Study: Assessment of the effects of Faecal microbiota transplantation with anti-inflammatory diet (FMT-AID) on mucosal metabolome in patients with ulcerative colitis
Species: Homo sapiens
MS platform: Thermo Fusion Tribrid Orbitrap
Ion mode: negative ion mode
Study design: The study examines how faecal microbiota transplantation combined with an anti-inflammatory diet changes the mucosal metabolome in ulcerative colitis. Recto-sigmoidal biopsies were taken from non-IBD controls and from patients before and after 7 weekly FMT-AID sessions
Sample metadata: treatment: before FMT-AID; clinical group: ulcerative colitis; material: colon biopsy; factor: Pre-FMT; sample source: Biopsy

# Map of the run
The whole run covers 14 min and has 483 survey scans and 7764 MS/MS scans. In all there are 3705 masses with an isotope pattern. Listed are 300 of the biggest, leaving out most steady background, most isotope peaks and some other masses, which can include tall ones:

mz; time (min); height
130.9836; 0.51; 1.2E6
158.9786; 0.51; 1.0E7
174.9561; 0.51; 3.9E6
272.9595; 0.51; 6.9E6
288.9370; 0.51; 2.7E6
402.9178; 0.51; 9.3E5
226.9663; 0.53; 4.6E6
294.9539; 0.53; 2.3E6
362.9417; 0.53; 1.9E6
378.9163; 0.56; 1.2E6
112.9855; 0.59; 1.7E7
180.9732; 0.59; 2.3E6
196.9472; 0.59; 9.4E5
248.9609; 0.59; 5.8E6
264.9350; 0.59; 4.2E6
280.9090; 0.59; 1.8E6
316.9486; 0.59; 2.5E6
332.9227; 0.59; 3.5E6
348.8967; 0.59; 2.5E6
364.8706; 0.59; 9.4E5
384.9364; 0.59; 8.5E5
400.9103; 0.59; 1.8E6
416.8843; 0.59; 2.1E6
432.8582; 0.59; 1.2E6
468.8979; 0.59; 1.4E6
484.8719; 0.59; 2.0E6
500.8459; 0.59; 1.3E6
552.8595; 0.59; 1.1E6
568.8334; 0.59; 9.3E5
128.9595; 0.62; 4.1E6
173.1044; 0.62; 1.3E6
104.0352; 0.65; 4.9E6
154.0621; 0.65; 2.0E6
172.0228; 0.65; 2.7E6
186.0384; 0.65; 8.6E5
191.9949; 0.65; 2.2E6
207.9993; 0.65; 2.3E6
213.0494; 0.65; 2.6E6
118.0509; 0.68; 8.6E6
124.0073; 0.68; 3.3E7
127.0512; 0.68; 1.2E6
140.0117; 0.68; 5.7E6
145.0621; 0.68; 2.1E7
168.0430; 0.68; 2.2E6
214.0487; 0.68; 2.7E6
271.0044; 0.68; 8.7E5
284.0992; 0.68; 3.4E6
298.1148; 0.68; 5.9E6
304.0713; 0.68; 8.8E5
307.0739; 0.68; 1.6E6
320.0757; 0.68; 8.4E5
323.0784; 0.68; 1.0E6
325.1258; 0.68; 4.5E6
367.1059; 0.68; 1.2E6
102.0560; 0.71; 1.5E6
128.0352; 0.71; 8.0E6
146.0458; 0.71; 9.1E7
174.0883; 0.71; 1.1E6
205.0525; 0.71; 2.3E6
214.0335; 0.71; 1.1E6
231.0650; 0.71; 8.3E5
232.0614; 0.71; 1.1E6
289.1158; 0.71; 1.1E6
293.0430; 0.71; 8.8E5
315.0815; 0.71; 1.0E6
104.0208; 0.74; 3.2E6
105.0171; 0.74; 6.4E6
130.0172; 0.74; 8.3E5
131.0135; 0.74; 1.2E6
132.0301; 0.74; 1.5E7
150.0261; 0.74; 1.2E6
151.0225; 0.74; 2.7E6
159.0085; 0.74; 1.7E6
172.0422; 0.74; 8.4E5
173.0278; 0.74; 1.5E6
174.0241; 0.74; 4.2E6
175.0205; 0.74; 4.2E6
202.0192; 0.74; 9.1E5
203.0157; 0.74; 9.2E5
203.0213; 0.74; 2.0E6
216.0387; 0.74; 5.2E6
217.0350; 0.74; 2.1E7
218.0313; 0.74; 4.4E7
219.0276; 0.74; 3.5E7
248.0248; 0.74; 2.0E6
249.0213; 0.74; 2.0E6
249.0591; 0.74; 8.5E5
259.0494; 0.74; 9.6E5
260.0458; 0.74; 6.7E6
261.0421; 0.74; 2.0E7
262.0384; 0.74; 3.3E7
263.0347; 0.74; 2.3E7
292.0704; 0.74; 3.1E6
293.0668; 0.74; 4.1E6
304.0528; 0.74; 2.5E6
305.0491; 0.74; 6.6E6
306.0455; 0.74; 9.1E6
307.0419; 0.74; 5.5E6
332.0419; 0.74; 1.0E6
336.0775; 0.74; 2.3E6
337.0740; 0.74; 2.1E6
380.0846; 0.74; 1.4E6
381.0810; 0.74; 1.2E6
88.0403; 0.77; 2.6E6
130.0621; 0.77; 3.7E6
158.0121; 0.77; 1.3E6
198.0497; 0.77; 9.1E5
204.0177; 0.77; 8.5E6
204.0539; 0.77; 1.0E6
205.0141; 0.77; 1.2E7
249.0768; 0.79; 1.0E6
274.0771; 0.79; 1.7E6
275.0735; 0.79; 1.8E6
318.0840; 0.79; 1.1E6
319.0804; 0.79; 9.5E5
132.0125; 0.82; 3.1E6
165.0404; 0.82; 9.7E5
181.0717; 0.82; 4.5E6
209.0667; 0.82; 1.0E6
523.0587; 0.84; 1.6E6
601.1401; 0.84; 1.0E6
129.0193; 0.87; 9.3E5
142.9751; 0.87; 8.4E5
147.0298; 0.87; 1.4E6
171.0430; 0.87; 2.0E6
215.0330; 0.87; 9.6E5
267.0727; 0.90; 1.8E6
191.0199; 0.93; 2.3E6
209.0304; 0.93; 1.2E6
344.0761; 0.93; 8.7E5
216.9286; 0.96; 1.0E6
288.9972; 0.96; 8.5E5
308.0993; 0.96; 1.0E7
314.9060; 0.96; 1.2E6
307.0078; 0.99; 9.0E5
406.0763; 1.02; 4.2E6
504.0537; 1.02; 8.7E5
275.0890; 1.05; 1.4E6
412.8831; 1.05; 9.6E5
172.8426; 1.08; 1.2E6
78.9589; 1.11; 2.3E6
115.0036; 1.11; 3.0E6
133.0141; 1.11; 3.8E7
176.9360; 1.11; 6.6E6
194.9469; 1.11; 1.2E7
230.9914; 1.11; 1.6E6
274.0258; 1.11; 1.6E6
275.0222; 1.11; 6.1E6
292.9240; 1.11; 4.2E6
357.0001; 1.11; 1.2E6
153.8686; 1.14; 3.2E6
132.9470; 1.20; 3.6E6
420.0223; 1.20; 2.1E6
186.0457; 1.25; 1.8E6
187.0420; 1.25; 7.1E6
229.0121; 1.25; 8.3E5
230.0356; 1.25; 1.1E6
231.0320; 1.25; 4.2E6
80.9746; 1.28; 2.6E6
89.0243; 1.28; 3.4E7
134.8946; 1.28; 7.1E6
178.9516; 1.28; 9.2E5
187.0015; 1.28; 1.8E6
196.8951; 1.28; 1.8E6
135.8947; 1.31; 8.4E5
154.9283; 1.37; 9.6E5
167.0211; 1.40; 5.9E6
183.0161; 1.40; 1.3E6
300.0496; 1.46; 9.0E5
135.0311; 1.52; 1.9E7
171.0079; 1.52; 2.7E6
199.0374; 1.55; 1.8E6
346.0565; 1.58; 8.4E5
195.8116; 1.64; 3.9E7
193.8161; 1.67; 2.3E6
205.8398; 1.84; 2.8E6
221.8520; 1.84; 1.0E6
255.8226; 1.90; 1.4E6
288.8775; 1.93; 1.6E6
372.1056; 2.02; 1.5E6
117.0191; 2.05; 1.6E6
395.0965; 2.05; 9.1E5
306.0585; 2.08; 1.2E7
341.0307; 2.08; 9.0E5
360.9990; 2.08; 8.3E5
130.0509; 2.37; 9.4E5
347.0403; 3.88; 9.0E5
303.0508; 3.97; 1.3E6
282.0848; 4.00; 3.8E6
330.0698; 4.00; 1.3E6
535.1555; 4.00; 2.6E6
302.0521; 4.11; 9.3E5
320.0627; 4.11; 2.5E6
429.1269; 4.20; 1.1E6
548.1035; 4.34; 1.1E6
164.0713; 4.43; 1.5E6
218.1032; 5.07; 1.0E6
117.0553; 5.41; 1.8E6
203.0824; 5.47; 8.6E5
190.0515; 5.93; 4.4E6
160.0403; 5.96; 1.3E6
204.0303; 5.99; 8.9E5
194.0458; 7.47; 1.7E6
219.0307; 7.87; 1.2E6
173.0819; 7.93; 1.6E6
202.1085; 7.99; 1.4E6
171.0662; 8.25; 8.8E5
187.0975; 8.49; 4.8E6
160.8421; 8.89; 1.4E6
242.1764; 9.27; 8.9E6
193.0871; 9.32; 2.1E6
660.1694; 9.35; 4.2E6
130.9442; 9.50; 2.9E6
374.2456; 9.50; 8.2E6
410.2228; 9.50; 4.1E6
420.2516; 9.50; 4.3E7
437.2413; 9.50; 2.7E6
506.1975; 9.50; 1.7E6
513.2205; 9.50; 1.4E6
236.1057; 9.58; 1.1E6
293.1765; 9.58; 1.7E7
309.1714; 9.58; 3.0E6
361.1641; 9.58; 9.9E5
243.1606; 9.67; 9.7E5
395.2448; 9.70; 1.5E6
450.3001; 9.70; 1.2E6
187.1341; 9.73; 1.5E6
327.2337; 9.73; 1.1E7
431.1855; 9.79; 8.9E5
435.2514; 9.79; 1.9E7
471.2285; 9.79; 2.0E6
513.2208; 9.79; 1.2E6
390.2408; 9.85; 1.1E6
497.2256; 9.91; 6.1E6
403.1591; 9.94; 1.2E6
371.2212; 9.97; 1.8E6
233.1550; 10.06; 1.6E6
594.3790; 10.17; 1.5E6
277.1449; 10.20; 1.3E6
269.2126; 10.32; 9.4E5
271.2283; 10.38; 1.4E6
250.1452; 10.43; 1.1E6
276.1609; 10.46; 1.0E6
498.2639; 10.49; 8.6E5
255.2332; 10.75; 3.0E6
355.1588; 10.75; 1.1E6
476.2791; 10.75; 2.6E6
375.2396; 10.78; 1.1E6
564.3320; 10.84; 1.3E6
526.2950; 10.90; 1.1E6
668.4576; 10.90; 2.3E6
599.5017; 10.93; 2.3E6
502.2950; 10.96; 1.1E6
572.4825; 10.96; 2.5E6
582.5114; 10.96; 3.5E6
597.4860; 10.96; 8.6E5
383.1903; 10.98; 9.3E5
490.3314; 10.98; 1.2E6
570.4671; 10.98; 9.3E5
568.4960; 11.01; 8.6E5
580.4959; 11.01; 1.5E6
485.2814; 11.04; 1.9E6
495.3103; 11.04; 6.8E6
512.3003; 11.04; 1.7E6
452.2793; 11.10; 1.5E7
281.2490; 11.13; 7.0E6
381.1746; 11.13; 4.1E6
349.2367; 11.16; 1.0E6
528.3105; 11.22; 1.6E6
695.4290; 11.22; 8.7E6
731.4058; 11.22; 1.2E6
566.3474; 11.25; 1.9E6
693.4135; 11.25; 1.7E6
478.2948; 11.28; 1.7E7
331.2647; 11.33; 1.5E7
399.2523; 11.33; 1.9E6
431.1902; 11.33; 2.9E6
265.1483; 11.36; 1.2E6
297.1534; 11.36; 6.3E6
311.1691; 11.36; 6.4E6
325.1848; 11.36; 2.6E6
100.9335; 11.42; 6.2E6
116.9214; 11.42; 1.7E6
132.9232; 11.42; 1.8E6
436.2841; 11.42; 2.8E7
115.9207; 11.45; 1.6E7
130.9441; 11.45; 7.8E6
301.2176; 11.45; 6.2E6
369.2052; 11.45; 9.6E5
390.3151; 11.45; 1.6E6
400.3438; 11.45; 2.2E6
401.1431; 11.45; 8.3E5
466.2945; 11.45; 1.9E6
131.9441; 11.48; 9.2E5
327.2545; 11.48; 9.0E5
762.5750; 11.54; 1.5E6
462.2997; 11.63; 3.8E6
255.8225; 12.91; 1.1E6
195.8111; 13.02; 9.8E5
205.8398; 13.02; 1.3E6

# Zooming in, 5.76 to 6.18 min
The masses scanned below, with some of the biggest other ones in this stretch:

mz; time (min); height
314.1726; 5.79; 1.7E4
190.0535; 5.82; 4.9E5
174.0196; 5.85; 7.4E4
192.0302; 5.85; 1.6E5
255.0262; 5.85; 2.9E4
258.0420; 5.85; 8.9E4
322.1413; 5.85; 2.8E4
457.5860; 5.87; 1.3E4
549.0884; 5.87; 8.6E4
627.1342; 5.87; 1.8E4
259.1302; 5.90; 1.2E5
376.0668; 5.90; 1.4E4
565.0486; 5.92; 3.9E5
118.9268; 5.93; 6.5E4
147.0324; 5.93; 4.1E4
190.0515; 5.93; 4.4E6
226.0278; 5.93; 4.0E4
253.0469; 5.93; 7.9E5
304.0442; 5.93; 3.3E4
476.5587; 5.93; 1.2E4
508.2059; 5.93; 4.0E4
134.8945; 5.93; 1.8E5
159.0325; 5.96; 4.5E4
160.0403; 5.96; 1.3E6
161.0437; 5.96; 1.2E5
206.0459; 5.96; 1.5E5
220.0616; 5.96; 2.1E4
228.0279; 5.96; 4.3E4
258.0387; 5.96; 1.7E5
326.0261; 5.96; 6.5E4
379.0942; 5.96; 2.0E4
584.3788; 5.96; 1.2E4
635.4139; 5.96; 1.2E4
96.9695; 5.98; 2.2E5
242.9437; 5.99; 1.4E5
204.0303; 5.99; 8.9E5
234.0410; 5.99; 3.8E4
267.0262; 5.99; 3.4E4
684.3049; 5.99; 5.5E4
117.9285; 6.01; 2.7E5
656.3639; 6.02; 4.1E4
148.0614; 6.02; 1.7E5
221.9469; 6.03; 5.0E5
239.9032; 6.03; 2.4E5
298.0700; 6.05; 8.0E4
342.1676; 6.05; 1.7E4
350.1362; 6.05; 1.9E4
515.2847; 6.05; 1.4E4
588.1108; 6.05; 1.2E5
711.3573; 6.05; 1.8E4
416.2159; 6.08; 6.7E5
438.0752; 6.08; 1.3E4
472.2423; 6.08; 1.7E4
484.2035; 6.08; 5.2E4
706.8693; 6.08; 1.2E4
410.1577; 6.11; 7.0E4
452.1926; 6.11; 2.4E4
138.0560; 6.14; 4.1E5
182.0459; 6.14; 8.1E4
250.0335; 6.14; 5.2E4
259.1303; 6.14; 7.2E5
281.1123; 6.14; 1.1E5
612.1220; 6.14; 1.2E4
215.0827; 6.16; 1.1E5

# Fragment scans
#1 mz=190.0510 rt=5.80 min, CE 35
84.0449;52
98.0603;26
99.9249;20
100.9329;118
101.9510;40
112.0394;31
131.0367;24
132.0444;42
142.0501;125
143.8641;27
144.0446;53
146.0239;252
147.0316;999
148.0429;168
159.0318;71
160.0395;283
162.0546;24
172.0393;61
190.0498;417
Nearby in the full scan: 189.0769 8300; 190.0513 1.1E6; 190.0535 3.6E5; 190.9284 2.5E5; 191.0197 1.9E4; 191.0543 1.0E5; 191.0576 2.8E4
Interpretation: The ion is C10H8NO3-. Confidence 1.00.
Annotated peaks:
- 132.0444 C8H6NO-
- 144.0446 C9H6NO-
- 147.0316 C8H5NO2-•
- 160.0395 C9H6NO2-
- 172.0393 C10H6NO2-
- 190.0498 C10H8NO3- precursor

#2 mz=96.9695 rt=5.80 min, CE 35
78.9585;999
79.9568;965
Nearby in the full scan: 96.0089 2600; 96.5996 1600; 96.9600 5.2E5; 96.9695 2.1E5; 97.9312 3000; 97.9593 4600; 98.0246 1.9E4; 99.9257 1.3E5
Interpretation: The ion is H2O4P-. May be an in-source fragment. Confidence 0.96.
Annotated peaks:
- 78.9585 O3P-

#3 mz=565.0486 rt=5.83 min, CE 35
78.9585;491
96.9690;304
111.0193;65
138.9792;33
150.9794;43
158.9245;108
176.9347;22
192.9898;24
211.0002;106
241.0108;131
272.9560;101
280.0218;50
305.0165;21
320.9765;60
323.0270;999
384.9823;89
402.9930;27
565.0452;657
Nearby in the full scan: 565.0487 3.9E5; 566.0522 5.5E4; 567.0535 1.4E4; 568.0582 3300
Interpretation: Neutral formula C15H24N2O17P2 ([M-H]-); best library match Uridine diphosphate glucose, SMILES Oc1ccn(C2OC(COP(=O)(O)OP(=O)(O)OC3OC(CO)C(O)C(O)C3O)C(O)C2O)c(=O)n1. A positional isomer or stereoisomer could give the same spectrum.
Annotated peaks:
- 78.9585 O3P-
- 96.9690 H2O4P-
- 111.0193 C4H3N2O2-
- 138.9792 C2H4O5P-
- 150.9794 C3H4O5P-
- 192.9898 C5H6O6P-
- 211.0002 C5H8O7P-
- 241.0108 C6H10O8P-
- 280.0218 C8H11NO8P-
- 305.0165 C9H10N2O8P-
- 320.9765 C6H11O11P2-
- 323.0270 C9H12N2O9P-
- 384.9823 C9H11N2O11P2-
- 402.9930 C9H13N2O12P2-
- 565.0452 C15H23N2O17P2- precursor

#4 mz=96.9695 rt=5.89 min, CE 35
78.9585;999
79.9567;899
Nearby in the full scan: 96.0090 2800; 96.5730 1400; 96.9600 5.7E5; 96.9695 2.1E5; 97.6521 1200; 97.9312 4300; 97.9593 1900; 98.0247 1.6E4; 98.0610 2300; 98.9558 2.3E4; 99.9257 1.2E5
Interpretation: The ion is H2O4P-. May be an in-source fragment. Confidence 0.96.
Annotated peaks:
- 78.9585 O3P-

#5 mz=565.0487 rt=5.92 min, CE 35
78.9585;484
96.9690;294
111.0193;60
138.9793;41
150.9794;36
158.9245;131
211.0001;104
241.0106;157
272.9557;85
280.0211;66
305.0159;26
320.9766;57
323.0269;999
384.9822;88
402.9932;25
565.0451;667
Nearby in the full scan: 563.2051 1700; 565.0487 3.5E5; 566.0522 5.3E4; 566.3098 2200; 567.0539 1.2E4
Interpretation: Uridine diphosphate glucose, C15H24N2O17P2, [M-H]-, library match (level 2). SMILES Oc1ccn(C2OC(COP(=O)(O)OP(=O)(O)OC3OC(CO)C(O)C(O)C3O)C(O)C2O)c(=O)n1 Stereochemistry is not determined.
Annotated peaks:
- 78.9585 O3P-
- 96.9690 H2O4P-
- 111.0193 C4H3N2O2-
- 138.9793 C2H4O5P-
- 150.9794 C3H4O5P-
- 211.0001 C5H8O7P-
- 241.0106 C6H10O8P-
- 280.0211 C8H11NO8P-
- 305.0159 C9H10N2O8P-
- 320.9766 C6H11O11P2-
- 323.0269 C9H12N2O9P-
- 384.9822 C9H11N2O11P2-
- 402.9932 C9H13N2O12P2-
- 565.0451 C15H23N2O17P2- precursor

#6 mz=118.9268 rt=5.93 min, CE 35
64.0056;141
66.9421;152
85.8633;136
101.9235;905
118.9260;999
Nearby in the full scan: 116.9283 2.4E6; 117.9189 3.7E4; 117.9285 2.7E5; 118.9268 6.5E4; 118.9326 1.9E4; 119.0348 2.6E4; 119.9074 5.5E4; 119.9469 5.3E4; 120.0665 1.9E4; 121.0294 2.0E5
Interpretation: Likely inorganic or metal-containing ion. Confidence 0.65.

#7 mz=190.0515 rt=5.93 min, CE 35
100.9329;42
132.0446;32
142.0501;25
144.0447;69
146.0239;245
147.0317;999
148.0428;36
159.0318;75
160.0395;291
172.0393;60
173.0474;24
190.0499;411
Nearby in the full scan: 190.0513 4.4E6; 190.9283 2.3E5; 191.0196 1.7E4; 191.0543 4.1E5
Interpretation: The ion is C10H8NO3-. Confidence 1.00.
Annotated peaks:
- 144.0447 C9H6NO-
- 147.0317 C8H5NO2-•
- 160.0395 C9H6NO2-
- 172.0393 C10H6NO2-
- 190.0499 C10H8NO3- precursor

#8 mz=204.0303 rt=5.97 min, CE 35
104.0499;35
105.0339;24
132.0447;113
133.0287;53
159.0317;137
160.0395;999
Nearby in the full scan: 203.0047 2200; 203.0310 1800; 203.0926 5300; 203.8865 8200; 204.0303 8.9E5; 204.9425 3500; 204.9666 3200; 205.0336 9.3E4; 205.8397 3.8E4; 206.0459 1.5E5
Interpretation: Ion C10H6NO4-, likely [M-H]- of C10H7NO4; structure open. Confidence 0.99.
Annotated peaks:
- 132.0447 C8H6NO-
- 133.0287 C8H5O2-
- 159.0317 C9H5NO2-•
- 160.0395 C9H6NO2-

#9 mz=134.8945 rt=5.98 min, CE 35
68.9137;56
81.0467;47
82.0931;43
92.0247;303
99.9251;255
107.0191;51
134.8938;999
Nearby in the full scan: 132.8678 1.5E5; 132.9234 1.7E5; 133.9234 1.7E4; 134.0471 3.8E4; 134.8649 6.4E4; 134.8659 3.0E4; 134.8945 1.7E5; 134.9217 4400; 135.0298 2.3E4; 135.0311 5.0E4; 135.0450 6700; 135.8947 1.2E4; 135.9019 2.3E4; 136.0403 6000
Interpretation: Likely inorganic or metal-containing ion. This scan alone may not settle the call. Confidence 0.78. The spectrum may be mixed.

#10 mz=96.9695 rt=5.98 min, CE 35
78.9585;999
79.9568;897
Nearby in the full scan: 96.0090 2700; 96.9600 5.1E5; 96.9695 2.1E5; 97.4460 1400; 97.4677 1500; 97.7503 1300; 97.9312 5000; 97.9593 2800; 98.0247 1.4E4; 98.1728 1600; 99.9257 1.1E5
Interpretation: The ion is H2O4P-. May be an in-source fragment. Confidence 0.97.
Annotated peaks:
- 78.9585 O3P-

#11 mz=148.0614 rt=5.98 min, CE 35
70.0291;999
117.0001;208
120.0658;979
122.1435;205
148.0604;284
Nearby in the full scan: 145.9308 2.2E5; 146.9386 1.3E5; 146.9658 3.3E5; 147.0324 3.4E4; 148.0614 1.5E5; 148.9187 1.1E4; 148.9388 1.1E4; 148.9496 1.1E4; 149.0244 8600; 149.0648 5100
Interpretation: Ion formula probably C5H10NO4-. Confidence 0.81.
Annotated peaks:
- 70.0291 C3H4NO-
- 120.0658 C4H10NO3-
- 148.0604 C5H10NO4- precursor

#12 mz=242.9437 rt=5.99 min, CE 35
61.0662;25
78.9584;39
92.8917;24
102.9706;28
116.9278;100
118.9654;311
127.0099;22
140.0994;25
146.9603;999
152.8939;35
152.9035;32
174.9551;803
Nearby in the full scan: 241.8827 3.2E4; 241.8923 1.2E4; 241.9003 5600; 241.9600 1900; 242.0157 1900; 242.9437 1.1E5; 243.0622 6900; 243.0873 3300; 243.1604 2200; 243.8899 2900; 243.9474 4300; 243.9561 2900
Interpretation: Likely inorganic or metal-containing ion. This scan alone may not settle the call. Confidence 0.78.

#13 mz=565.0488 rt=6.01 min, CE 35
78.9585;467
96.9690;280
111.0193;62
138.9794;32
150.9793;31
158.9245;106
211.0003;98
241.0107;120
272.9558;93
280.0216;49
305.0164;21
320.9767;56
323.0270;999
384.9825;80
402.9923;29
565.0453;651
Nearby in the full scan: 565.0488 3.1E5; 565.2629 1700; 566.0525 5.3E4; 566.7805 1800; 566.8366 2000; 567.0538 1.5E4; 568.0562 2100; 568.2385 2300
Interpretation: [M-H]-, C15H24N2O17P2, O=c1nc(O)ccn1C1OC(COP(=O)(O)OP(=O)(O)OC2OC(CO)C(O)C(O)C2O)C(O)C1O, Uridine diphosphate glucose [level 2] Regioisomers cannot be ruled out by MS2.
Annotated peaks:
- 78.9585 O3P-
- 96.9690 H2O4P-
- 111.0193 C4H3N2O2-
- 138.9794 C2H4O5P-
- 150.9793 C3H4O5P-
- 211.0003 C5H8O7P-
- 241.0107 C6H10O8P-
- 280.0216 C8H11NO8P-
- 305.0164 C9H10N2O8P-
- 320.9767 C6H11O11P2-
- 323.0270 C9H12N2O9P-
- 384.9825 C9H11N2O11P2-
- 402.9923 C9H13N2O12P2-
- 565.0453 C15H23N2O17P2- precursor

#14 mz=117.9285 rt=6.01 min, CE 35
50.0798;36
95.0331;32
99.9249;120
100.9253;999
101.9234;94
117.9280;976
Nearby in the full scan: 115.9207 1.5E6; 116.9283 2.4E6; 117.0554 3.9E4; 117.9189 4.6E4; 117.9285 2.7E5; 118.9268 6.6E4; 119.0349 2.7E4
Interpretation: Likely inorganic or metal-containing ion. This scan alone may not settle the call. Confidence 0.78.

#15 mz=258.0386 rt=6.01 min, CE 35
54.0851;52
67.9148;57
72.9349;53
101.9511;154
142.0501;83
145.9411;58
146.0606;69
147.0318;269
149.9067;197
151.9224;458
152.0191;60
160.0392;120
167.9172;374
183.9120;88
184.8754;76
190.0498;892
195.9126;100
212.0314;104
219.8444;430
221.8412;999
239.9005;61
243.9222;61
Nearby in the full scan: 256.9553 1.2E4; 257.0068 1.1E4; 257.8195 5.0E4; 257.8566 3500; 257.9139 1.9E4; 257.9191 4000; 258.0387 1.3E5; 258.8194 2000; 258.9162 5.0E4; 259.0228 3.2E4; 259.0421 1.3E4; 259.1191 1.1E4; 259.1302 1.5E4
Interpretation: This mass peaks at the same time as that of scan 1, and together they fit one molecule, C10H9NO3, as [M-H]- there and [M-H+HCOONa]- here. So this ion is probably C11H9NNaO5-.

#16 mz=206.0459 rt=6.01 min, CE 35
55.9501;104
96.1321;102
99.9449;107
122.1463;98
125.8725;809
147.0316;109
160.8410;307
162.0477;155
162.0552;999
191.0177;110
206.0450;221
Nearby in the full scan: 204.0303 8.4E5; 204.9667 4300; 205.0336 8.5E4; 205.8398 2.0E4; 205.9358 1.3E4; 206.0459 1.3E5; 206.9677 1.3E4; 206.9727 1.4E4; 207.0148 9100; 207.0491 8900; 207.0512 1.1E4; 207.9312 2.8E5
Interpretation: Ion formula probably C10H8NO4-. Much of the strong signal is not assigned to this ion.

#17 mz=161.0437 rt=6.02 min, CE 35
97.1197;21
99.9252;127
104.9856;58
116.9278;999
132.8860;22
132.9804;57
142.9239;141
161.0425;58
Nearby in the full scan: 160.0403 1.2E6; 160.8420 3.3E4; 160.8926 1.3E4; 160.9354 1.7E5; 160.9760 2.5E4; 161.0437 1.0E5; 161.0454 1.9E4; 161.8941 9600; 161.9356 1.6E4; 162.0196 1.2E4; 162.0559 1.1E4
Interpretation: Ion formula probably C9H6NO2-. The selected precursor is its M+1 isotope peak. The spectrum may be mixed.

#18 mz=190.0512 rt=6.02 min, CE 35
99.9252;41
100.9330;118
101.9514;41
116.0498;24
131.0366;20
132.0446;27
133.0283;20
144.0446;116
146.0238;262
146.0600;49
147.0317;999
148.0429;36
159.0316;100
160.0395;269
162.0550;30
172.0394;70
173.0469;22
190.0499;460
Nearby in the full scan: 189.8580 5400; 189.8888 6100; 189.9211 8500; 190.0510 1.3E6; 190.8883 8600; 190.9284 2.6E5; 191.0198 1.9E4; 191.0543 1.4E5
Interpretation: The ion is C10H8NO3-. Confidence 1.00.
Annotated peaks:
- 144.0446 C9H6NO-
- 146.0600 C9H8NO-
- 147.0317 C8H5NO2-•
- 159.0316 C9H5NO2-•
- 160.0395 C9H6NO2-
- 172.0394 C10H6NO2-
- 190.0499 C10H8NO3- precursor

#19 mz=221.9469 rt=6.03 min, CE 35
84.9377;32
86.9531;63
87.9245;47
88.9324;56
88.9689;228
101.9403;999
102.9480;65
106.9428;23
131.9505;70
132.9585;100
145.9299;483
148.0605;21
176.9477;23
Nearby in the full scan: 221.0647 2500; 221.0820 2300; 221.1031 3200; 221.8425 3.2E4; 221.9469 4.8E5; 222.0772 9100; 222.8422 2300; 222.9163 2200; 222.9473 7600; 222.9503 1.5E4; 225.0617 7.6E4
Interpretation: Likely inorganic or metal-containing ion. Confidence 0.80.

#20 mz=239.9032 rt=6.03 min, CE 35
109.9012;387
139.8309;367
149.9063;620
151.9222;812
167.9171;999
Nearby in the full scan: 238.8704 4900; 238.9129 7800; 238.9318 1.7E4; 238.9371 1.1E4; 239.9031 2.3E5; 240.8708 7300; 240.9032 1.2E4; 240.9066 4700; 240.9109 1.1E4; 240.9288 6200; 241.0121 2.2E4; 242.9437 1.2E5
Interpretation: Likely inorganic or metal-containing ion. Confidence 0.65.

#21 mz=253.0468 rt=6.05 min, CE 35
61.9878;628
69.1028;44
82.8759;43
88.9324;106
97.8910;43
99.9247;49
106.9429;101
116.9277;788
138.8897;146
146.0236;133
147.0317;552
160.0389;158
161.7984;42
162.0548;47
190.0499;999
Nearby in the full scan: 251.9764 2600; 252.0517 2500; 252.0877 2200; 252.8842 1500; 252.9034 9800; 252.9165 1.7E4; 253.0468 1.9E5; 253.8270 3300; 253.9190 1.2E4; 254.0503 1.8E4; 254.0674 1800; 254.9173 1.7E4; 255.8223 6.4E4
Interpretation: This mass peaks at the same time as that of scan 1, and together they fit one molecule, C10H9NO3, as [M-H]- there and [M+NO3]- here. That would make the ion C10H9N2O6-.

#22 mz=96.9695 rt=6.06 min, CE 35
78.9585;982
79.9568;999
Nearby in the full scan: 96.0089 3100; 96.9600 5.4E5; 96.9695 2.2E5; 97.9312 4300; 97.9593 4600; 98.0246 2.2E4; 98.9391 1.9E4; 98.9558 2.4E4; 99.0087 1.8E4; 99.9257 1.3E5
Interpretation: The ion is H2O4P-. May be an in-source fragment. The spectrum may be mixed.

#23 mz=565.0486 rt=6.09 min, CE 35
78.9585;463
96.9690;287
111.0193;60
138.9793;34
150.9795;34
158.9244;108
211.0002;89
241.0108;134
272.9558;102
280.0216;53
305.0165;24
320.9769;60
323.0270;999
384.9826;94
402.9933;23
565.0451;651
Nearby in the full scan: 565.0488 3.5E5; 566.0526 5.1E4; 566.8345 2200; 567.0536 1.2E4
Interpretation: Uridine diphosphate glucose, C15H24N2O17P2, [M-H]-, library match (level 2). SMILES C1(O)C(OP(=O)(O)OP(=O)(O)OCC2OC(n3ccc(O)nc3=O)C(O)C2O)OC(CO)C(O)C1O Stereochemistry is not determined.
Annotated peaks:
- 78.9585 O3P-
- 96.9690 H2O4P-
- 111.0193 C4H3N2O2-
- 138.9793 C2H4O5P-
- 150.9795 C3H4O5P-
- 211.0002 C5H8O7P-
- 241.0108 C6H10O8P-
- 280.0216 C8H11NO8P-
- 305.0165 C9H10N2O8P-
- 320.9769 C6H11O11P2-
- 323.0270 C9H12N2O9P-
- 384.9826 C9H11N2O11P2-
- 402.9933 C9H13N2O12P2-
- 565.0451 C15H23N2O17P2- precursor

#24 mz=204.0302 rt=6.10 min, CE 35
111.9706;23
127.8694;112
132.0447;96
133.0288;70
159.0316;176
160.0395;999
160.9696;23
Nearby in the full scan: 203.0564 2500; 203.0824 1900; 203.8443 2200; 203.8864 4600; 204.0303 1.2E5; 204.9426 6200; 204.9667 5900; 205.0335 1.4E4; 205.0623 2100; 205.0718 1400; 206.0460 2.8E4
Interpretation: Ion C10H6NO4-, likely [M-H]- of C10H7NO4; structure open. Confidence 0.99.
Annotated peaks:
- 132.0447 C8H6NO-
- 133.0288 C8H5O2-
- 159.0316 C9H5NO2-•
- 160.0395 C9H6NO2-

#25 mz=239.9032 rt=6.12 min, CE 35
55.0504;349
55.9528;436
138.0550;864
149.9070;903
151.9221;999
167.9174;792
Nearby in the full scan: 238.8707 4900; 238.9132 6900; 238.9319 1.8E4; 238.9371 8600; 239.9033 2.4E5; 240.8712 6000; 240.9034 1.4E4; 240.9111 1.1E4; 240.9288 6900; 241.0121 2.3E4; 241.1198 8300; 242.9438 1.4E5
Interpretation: Probably not a sample metabolite as such: iron adduct ion, FeC3H4O7S-. Confidence 0.80.

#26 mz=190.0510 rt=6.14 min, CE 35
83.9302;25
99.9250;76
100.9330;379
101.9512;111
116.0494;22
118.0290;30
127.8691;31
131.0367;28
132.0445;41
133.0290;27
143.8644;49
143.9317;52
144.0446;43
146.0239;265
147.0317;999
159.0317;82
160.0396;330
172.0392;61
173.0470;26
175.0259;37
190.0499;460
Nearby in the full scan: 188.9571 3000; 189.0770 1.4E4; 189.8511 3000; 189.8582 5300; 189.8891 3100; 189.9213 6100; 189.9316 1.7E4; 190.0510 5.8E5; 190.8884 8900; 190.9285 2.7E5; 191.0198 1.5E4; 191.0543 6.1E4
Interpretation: The ion is C10H8NO3-. Confidence 1.00.
Annotated peaks:
- 132.0445 C8H6NO-
- 144.0446 C9H6NO-
- 147.0317 C8H5NO2-•
- 160.0396 C9H6NO2-
- 172.0392 C10H6NO2-
- 190.0499 C10H8NO3- precursor

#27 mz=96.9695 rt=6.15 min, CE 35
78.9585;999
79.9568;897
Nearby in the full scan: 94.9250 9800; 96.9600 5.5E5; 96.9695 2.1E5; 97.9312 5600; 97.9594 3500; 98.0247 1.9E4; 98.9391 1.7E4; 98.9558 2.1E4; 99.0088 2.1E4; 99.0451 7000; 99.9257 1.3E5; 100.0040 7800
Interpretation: The ion is H2O4P-. May be an in-source fragment. Confidence 0.97.
Annotated peaks:
- 78.9585 O3P-

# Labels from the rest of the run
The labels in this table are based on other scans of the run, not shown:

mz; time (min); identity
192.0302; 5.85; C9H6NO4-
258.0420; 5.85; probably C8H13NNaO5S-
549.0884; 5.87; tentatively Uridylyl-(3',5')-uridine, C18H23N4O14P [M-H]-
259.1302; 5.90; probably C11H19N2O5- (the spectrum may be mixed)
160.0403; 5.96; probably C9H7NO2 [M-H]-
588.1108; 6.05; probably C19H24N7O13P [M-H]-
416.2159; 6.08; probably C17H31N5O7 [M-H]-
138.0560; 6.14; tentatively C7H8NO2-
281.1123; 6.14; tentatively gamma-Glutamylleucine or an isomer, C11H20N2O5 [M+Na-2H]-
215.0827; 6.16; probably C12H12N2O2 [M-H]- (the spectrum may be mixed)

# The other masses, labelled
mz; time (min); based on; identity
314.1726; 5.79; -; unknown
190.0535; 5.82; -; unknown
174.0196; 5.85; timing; probably [M-H-H2O]- of the molecule that gives 192.0302 (C9H7NO4)
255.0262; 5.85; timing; probably [M+NO3]- of the molecule that gives 192.0302 (C9H7NO4)
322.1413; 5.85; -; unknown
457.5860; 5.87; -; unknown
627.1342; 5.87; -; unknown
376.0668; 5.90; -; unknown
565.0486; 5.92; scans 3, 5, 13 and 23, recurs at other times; putatively Uridine diphosphate glucose or an isomer, C15H24N2O17P2 [M-H]- (perhaps background, or a peak's tail)
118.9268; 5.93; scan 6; probably an inorganic or metal-containing ion
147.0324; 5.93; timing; probably an in-source fragment of the molecule that gives 190.0515 (C10H9NO3)
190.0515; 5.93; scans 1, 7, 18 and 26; C10H8NO3-, which with 226.0278, 253.0469, 258.0387, 304.0442 and 147.0324 fits [M-H]- of C10H9NO3
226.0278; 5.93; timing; probably [M+Cl]- of the molecule that gives 190.0515 (C10H9NO3)
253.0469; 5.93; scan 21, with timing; probably [M+NO3]- of the molecule that gives 190.0515 (C10H9NO3)
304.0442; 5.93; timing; probably [M+CF3COO]- of the molecule that gives 190.0515 (C10H9NO3)
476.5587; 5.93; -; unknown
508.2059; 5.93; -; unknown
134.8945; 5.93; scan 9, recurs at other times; probably an inorganic or metal-containing ion (perhaps background, or a peak's tail)
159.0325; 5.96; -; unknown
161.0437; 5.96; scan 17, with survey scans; probably an isotope peak of 160.0403
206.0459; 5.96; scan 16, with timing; probably [M+HCOO]- of the molecule that gives 160.0403 (C9H7NO2)
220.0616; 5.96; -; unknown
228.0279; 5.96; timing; probably [M-H+HCOONa]- of the molecule that gives 160.0403 (C9H7NO2)
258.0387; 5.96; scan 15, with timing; probably [M-H+HCOONa]- of the molecule that gives 190.0515 (C10H9NO3)
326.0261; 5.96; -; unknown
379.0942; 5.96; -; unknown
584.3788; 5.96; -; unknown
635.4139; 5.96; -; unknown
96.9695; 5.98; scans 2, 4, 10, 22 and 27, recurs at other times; probably H2O4P- (perhaps background, or a peak's tail)
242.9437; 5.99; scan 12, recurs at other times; probably an inorganic or metal-containing ion (perhaps background, or a peak's tail)
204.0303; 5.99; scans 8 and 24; probably C10H7NO4 [M-H]-
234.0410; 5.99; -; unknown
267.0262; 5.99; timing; probably [M+NO3]- of the molecule that gives 204.0303 (C10H7NO4)
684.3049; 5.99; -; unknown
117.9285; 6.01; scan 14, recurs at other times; probably an inorganic or metal-containing ion (perhaps background, or a peak's tail)
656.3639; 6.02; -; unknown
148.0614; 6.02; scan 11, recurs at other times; tentatively C5H10NO4- (perhaps background, or a peak's tail)
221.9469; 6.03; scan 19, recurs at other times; probably an inorganic or metal-containing ion (perhaps background, or a peak's tail)
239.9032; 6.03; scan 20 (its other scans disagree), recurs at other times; probably an inorganic or metal-containing ion (perhaps background, or a peak's tail)
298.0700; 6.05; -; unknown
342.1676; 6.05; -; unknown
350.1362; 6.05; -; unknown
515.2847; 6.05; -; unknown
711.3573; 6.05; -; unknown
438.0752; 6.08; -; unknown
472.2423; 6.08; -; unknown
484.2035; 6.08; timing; probably [M-H+HCOONa]- of the molecule that gives 416.2159 (C17H31N5O7)
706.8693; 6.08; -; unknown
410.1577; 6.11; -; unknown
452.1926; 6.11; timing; probably [M+Cl]- of the molecule that gives 416.2159 (C17H31N5O7)
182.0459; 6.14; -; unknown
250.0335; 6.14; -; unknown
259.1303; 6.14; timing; probably [M-H]- of the molecule that gives 281.1123 (tentatively gamma-Glutamylleucine or an isomer)
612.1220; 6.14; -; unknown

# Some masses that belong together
- At 5.85 min, 3 masses probably come from one molecule, C9H7NO4: 192.0302 [M-H]-, 255.0262 [M+NO3]- and 174.0196 [M-H-H2O]-.
- At 5.93 min, 6 masses probably come from one molecule, C10H9NO3: 190.0515 [M-H]-, 226.0278 [M+Cl]-, 253.0469 [M+NO3]-, 258.0387 [M-H+HCOONa]-, 304.0442 [M+CF3COO]- and 147.0324 fragment.
- At 5.96 min, 3 masses probably come from one molecule, C9H7NO2: 160.0403 [M-H]-, 206.0459 [M+HCOO]- and 228.0279 [M-H+HCOONa]-.
- At 5.99 min, 2 masses probably come from one molecule, C10H7NO4: 204.0303 [M-H]- and 267.0262 [M+NO3]-.
- At 6.08 min, 3 masses probably come from one molecule, C17H31N5O7: 416.2159 [M-H]-, 452.1926 [M+Cl]- and 484.2035 [M-H+HCOONa]-.
- At 6.14 min, 2 masses probably come from one molecule, tentatively gamma-Glutamylleucine or an isomer (C11H20N2O5): 281.1123 [M+Na-2H]- and 259.1303 [M-H]-.